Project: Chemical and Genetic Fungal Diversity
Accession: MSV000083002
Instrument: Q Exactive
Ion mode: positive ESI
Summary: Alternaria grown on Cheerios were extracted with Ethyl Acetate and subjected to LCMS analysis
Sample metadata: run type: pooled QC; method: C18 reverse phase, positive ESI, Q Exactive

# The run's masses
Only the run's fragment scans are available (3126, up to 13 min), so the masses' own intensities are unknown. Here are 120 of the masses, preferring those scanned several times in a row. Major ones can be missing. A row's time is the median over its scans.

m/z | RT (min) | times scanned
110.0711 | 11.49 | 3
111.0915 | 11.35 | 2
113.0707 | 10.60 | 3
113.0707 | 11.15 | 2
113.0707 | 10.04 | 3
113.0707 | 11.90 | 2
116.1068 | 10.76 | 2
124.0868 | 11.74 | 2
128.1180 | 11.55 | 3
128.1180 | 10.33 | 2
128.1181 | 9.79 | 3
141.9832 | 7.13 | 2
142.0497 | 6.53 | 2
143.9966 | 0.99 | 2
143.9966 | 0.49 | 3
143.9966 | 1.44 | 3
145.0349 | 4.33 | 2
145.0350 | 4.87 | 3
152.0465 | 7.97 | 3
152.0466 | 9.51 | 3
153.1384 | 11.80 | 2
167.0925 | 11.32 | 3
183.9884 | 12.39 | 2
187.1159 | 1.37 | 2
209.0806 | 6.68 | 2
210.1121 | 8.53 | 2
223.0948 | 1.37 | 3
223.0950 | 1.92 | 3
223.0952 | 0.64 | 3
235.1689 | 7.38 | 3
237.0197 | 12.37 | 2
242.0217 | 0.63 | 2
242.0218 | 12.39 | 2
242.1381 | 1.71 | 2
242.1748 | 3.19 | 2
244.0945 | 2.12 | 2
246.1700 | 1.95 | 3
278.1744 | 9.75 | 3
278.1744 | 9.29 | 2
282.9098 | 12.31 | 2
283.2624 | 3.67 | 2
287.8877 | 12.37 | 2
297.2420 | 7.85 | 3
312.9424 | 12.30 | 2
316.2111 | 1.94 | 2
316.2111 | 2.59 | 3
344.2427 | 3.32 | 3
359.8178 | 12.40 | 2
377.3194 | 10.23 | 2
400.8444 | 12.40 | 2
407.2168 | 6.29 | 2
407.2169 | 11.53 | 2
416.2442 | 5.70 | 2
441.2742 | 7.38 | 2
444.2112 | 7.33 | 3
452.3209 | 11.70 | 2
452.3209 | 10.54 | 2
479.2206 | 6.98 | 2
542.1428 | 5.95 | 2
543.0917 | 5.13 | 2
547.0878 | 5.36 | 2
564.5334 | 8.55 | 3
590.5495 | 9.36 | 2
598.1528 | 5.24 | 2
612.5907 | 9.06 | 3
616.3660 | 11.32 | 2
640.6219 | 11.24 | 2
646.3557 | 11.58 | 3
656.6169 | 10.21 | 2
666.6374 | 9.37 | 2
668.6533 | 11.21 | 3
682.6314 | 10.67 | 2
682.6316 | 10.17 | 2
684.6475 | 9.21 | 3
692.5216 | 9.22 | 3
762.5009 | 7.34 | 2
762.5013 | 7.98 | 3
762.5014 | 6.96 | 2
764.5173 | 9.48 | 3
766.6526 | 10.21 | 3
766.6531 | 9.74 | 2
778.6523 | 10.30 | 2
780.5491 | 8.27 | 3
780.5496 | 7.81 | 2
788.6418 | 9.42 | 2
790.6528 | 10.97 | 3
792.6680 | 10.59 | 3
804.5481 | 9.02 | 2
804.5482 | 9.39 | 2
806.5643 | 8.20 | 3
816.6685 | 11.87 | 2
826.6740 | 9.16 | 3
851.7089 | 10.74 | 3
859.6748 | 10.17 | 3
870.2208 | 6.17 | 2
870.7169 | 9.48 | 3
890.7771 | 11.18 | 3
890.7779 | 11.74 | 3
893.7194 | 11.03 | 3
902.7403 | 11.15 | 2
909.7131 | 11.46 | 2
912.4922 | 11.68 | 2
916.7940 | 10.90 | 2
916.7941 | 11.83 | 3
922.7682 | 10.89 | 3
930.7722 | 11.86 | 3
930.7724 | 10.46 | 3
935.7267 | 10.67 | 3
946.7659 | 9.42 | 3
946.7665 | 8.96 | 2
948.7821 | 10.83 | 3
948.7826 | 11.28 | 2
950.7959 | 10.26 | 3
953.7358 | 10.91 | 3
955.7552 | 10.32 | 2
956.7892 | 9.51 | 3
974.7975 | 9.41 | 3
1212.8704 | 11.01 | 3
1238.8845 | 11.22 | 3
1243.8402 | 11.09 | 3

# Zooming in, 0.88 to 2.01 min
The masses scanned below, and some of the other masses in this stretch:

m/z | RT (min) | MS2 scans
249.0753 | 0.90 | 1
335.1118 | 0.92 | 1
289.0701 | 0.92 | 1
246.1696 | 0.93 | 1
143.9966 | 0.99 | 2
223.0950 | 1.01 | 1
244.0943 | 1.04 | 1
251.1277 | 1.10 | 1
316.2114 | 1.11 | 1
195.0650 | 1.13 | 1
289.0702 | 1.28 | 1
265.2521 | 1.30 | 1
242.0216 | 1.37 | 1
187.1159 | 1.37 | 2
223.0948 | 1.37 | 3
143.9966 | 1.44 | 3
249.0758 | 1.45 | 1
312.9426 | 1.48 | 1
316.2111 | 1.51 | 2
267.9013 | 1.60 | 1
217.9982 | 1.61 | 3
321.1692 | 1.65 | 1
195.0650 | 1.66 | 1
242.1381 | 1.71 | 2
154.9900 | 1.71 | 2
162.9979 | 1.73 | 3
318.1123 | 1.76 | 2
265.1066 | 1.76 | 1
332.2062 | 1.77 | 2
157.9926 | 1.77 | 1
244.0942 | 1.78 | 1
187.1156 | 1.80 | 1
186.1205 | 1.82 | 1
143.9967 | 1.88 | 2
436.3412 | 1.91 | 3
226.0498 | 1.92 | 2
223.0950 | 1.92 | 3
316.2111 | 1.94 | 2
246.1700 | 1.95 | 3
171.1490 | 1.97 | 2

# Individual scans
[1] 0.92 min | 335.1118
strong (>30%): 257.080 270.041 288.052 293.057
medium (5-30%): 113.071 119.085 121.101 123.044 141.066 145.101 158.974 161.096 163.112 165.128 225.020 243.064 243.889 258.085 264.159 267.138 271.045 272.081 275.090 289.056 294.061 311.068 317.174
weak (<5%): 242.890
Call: Ion C17H19O7+, likely [M+H]+ of C17H18O7; structure open. Some main peaks are unassigned, so the spectrum may be mixed.

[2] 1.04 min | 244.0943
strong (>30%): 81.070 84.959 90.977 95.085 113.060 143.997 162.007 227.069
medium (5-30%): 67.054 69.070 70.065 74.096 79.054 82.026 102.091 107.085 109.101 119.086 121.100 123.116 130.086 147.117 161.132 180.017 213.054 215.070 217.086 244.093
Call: The ion is C12H15NNaO3+. This ion alone may not settle the call. Confidence 0.98.
Peak formulas, by exact mass: m/z 67.054 C5H7+; m/z 69.070 C5H9+; m/z 70.065 C4H8N+; m/z 74.096 C4H12N+; m/z 79.054 C6H7+; m/z 81.070 C6H9+; m/z 82.026 C2H5NNaO+; m/z 95.085 C7H11+; m/z 102.091 C5H12NO+; m/z 107.085 C8H11+; m/z 109.101 C8H13+; m/z 113.060 C6H9O2+; m/z 119.086 C9H11+; m/z 121.100 C9H13+; m/z 123.116 C9H15+; m/z 130.086 C6H12NO2+; m/z 147.117 C11H15+ (CNNaO3 lost); m/z 244.093 C12H15NNaO3+ (precursor)

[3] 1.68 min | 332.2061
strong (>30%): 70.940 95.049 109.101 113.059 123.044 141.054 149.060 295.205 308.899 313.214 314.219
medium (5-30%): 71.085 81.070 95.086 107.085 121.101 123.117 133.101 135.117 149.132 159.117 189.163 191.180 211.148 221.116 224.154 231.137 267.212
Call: Best ion formula, uncertain: C16H30NO6+. Confidence 0.63.
Peak formulas, by exact mass: m/z 71.085 C5H11+; m/z 81.070 C6H9+; m/z 95.049 C6H7O+; m/z 95.086 C7H11+; m/z 107.085 C8H11+; m/z 109.101 C8H13+; m/z 113.059 C6H9O2+; m/z 121.101 C9H13+; m/z 123.044 C7H7O2+; m/z 123.117 C9H15+; m/z 133.101 C10H13+; m/z 135.117 C10H15+; m/z 141.054 C7H9O3+; m/z 149.060 C9H9O2+; m/z 149.132 C11H17+; m/z 159.117 C12H15+; m/z 189.163 C14H21+; m/z 191.180 C14H23+; m/z 221.116 C13H17O3+; m/z 231.137 C15H19O2+

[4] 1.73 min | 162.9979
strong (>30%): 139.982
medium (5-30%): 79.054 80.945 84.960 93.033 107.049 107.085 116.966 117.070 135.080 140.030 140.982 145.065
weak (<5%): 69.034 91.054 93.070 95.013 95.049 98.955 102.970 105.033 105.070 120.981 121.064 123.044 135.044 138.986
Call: Likely inorganic or metal-containing ion. A better scan would help confirm this. Confidence 0.78.

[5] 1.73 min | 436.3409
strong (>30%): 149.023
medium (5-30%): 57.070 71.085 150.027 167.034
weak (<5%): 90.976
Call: Ion C26H46NO4+, likely [M+NH4]+ of C26H42O4; structure open. Confidence 0.93.
Structure candidates for C26H42O4 [M+NH4]+, most likely first: Dinonyl phthalate, CCCCCCCCCOC(=O)c1ccccc1C(=O)OCCCCCCCCC: 11%; Octyl decyl phthalate, CCCCCCCCCCOC(=O)c1ccccc1C(=O)OCCCCCCCC: 5%; 1-O-heptyl 2-O-undecyl benzene-1,2-dicarboxylate, CCCCCCCCCCCOC(=O)c1ccccc1C(=O)OCCCCCCC: 4%; bis(2-ethylheptyl) benzene-1,2-dicarboxylate, CCCCCC(CC)COC(=O)c1ccccc1C(=O)OCC(CC)CCCCC: 3%; none of these: 77%
Peak formulas, by exact mass: m/z 57.070 C4H9+; m/z 71.085 C5H11+; m/z 149.023 C8H5O3+; m/z 167.034 C8H7O4+

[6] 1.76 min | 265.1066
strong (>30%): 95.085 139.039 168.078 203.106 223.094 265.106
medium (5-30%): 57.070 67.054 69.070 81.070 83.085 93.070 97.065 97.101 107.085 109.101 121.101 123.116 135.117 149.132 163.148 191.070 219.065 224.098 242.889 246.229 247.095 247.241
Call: The ion is C14H17O5+. Confidence 0.99.
Peak formulas, by exact mass: m/z 57.070 C4H9+; m/z 67.054 C5H7+; m/z 69.070 C5H9+; m/z 81.070 C6H9+; m/z 83.085 C6H11+; m/z 93.070 C7H9+; m/z 95.085 C7H11+; m/z 97.065 C6H9O+; m/z 97.101 C7H13+; m/z 107.085 C8H11+; m/z 109.101 C8H13+; m/z 121.101 C9H13+; m/z 135.117 C10H15+; m/z 139.039 C7H7O3+; m/z 149.132 C11H17+; m/z 168.078 C9H12O3+•; m/z 191.070 C11H11O3+ (C3H6O2 lost); m/z 203.106 C13H15O2+ (CH2O3 lost); m/z 219.065 C12H11O4+ (C2H6O lost); m/z 247.095 C14H15O4+ (H2O lost); m/z 265.106 C14H17O5+ (precursor)

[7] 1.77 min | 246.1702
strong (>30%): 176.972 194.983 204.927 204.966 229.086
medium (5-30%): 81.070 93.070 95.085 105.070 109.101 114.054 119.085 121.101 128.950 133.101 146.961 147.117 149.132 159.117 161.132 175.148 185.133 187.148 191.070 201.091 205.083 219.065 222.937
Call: Best ion formula, uncertain: C12H24NO4+. A better scan would help confirm this. Some main peaks are unassigned, so the spectrum may be mixed.

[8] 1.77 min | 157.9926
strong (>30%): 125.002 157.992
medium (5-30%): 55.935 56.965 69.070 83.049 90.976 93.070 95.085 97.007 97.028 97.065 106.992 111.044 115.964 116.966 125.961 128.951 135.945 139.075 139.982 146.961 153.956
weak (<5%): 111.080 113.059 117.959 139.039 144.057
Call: Neutral losses: H2O to 139.982.

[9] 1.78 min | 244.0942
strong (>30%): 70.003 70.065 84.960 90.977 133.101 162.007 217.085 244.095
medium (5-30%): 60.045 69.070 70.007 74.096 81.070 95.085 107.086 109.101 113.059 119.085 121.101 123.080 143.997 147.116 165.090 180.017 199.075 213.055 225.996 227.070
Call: Best ion formula, uncertain: C12H15NNaO3+. This ion alone may not settle the call. Confidence 0.88.
Peak formulas, by exact mass: m/z 60.045 C2H6NO+; m/z 69.070 C5H9+; m/z 70.065 C4H8N+; m/z 74.096 C4H12N+; m/z 81.070 C6H9+; m/z 95.085 C7H11+; m/z 107.086 C8H11+; m/z 109.101 C8H13+; m/z 113.059 C6H9O2+; m/z 119.085 C9H11+; m/z 121.101 C9H13+; m/z 123.080 C8H11O+; m/z 133.101 C10H13+; m/z 147.116 C11H15+ (CNNaO3 lost); m/z 165.090 C10H13O2+ (C2H2NNaO lost); m/z 244.095 C12H15NNaO3+ (precursor)

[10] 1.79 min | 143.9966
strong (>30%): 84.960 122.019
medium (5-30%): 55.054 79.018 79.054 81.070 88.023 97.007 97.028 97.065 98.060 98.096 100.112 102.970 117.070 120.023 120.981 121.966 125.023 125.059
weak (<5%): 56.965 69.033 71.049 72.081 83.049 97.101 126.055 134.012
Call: Low-mass fragments fit 97.028 C5H5O2+, 79.018 C5H3O+.

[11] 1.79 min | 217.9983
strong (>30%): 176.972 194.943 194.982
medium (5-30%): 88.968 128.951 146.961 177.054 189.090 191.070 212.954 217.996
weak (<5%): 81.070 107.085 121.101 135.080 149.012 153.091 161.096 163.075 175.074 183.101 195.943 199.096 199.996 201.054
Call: Likely iron adduct ion: FeC5H10N2O4+. Confidence 0.85.

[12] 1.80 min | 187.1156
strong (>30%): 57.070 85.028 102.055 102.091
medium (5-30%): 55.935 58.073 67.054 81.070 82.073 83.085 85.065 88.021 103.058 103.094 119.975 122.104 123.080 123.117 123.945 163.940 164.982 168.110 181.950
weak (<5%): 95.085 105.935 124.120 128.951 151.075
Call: The ion is C9H16NO3+. What was isolated is the M+1 isotope of that ion. Confidence 0.97.

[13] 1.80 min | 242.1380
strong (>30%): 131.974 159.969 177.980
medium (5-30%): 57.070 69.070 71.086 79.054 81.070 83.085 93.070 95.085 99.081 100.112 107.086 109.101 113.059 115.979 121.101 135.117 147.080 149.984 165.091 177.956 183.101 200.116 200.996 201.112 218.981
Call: Ion C12H20NO4+, likely [M+NH4]+ of C12H16O4; structure open. Some main peaks are unassigned, so the spectrum may be mixed.

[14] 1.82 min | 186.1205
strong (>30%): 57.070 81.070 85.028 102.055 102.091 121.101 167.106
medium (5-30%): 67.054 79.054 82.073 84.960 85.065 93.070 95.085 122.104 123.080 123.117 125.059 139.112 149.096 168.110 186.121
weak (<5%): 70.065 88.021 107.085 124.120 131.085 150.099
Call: Ion C10H17O3+, likely [M+H]+ of C10H16O3; structure open. What was isolated is the M+1 isotope of that ion. Confidence 0.89.

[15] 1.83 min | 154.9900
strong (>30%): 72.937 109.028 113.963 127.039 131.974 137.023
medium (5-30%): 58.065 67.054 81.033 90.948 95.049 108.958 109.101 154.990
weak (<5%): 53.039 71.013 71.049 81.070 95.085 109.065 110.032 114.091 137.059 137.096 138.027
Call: Likely iron adduct ion: FeC4H7N2O+. Confidence 0.93.

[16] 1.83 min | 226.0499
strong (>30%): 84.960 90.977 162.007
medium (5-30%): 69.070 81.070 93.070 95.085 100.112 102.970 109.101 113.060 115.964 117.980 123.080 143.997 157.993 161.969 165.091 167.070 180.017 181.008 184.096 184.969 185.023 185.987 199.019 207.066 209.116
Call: Likely calcium adduct ion: CaC7H12N3O3+. A better scan would help confirm this. Confidence 0.77.

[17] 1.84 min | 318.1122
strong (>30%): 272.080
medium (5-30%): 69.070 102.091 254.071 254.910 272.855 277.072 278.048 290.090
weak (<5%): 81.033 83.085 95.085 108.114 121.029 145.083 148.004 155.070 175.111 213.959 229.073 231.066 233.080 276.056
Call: Low-mass fragments fit 102.091 C5H12NO+, 69.070 C5H9+.

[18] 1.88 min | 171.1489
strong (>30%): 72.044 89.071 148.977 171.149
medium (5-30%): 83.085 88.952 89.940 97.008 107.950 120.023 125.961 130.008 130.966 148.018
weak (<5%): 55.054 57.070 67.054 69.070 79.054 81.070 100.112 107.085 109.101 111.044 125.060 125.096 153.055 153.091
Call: Best ion formula, uncertain: C9H19N2O+.

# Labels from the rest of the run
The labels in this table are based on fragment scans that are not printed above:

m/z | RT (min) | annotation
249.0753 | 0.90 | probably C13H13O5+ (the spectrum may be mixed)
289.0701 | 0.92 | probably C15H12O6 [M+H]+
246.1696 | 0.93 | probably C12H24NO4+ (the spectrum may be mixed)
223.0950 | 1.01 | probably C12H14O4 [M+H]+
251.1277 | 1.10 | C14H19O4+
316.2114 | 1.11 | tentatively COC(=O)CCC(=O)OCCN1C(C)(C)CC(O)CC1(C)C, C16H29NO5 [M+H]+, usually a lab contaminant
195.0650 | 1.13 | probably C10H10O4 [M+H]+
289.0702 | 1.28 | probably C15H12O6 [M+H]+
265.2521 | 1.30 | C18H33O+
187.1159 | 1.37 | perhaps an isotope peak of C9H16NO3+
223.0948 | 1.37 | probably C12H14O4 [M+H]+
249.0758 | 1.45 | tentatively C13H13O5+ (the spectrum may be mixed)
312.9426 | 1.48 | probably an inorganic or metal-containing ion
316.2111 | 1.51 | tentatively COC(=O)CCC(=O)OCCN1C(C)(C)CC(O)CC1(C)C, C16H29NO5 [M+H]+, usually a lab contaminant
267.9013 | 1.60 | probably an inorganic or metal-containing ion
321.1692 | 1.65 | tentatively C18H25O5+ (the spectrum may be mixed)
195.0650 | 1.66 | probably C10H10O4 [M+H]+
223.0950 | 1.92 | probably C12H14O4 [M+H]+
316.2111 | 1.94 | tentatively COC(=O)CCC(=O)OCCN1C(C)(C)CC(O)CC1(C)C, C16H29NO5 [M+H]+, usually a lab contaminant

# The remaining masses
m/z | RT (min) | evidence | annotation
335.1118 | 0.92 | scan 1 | probably C17H18O7 [M+H]+ (the spectrum may be mixed)
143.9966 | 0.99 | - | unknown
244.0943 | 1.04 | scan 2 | probably C12H15NNaO3+
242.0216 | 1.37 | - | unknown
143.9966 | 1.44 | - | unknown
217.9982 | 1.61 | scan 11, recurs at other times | probably an iron adduct ion (perhaps background, or a peak's tail)
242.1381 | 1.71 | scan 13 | probably C12H16O4 [M+NH4]+ (the spectrum may be mixed)
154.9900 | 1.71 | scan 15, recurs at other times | probably an iron adduct ion (perhaps background, or a peak's tail)
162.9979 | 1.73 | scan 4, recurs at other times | probably an inorganic or metal-containing ion (perhaps background, or a peak's tail)
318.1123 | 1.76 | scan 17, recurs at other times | unknown (perhaps background, or a peak's tail)
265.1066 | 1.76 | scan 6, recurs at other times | C14H17O5+ (perhaps background, or a peak's tail)
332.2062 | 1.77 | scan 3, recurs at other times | tentatively C16H30NO6+ (perhaps background, or a peak's tail)
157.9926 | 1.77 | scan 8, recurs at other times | unknown (perhaps background, or a peak's tail)
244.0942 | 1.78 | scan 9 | tentatively C12H15NNaO3+
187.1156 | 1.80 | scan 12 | perhaps an isotope peak of C9H16NO3+
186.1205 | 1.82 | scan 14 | perhaps an isotope peak of C10H17O3+
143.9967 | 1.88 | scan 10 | unknown
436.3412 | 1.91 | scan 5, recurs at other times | probably C26H42O4 [M+NH4]+ (perhaps background, or a peak's tail)
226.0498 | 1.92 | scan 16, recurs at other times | probably a calcium adduct ion (perhaps background, or a peak's tail)
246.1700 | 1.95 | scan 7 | tentatively C12H24NO4+ (the spectrum may be mixed)
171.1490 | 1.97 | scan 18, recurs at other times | tentatively C9H19N2O+ (perhaps background, or a peak's tail)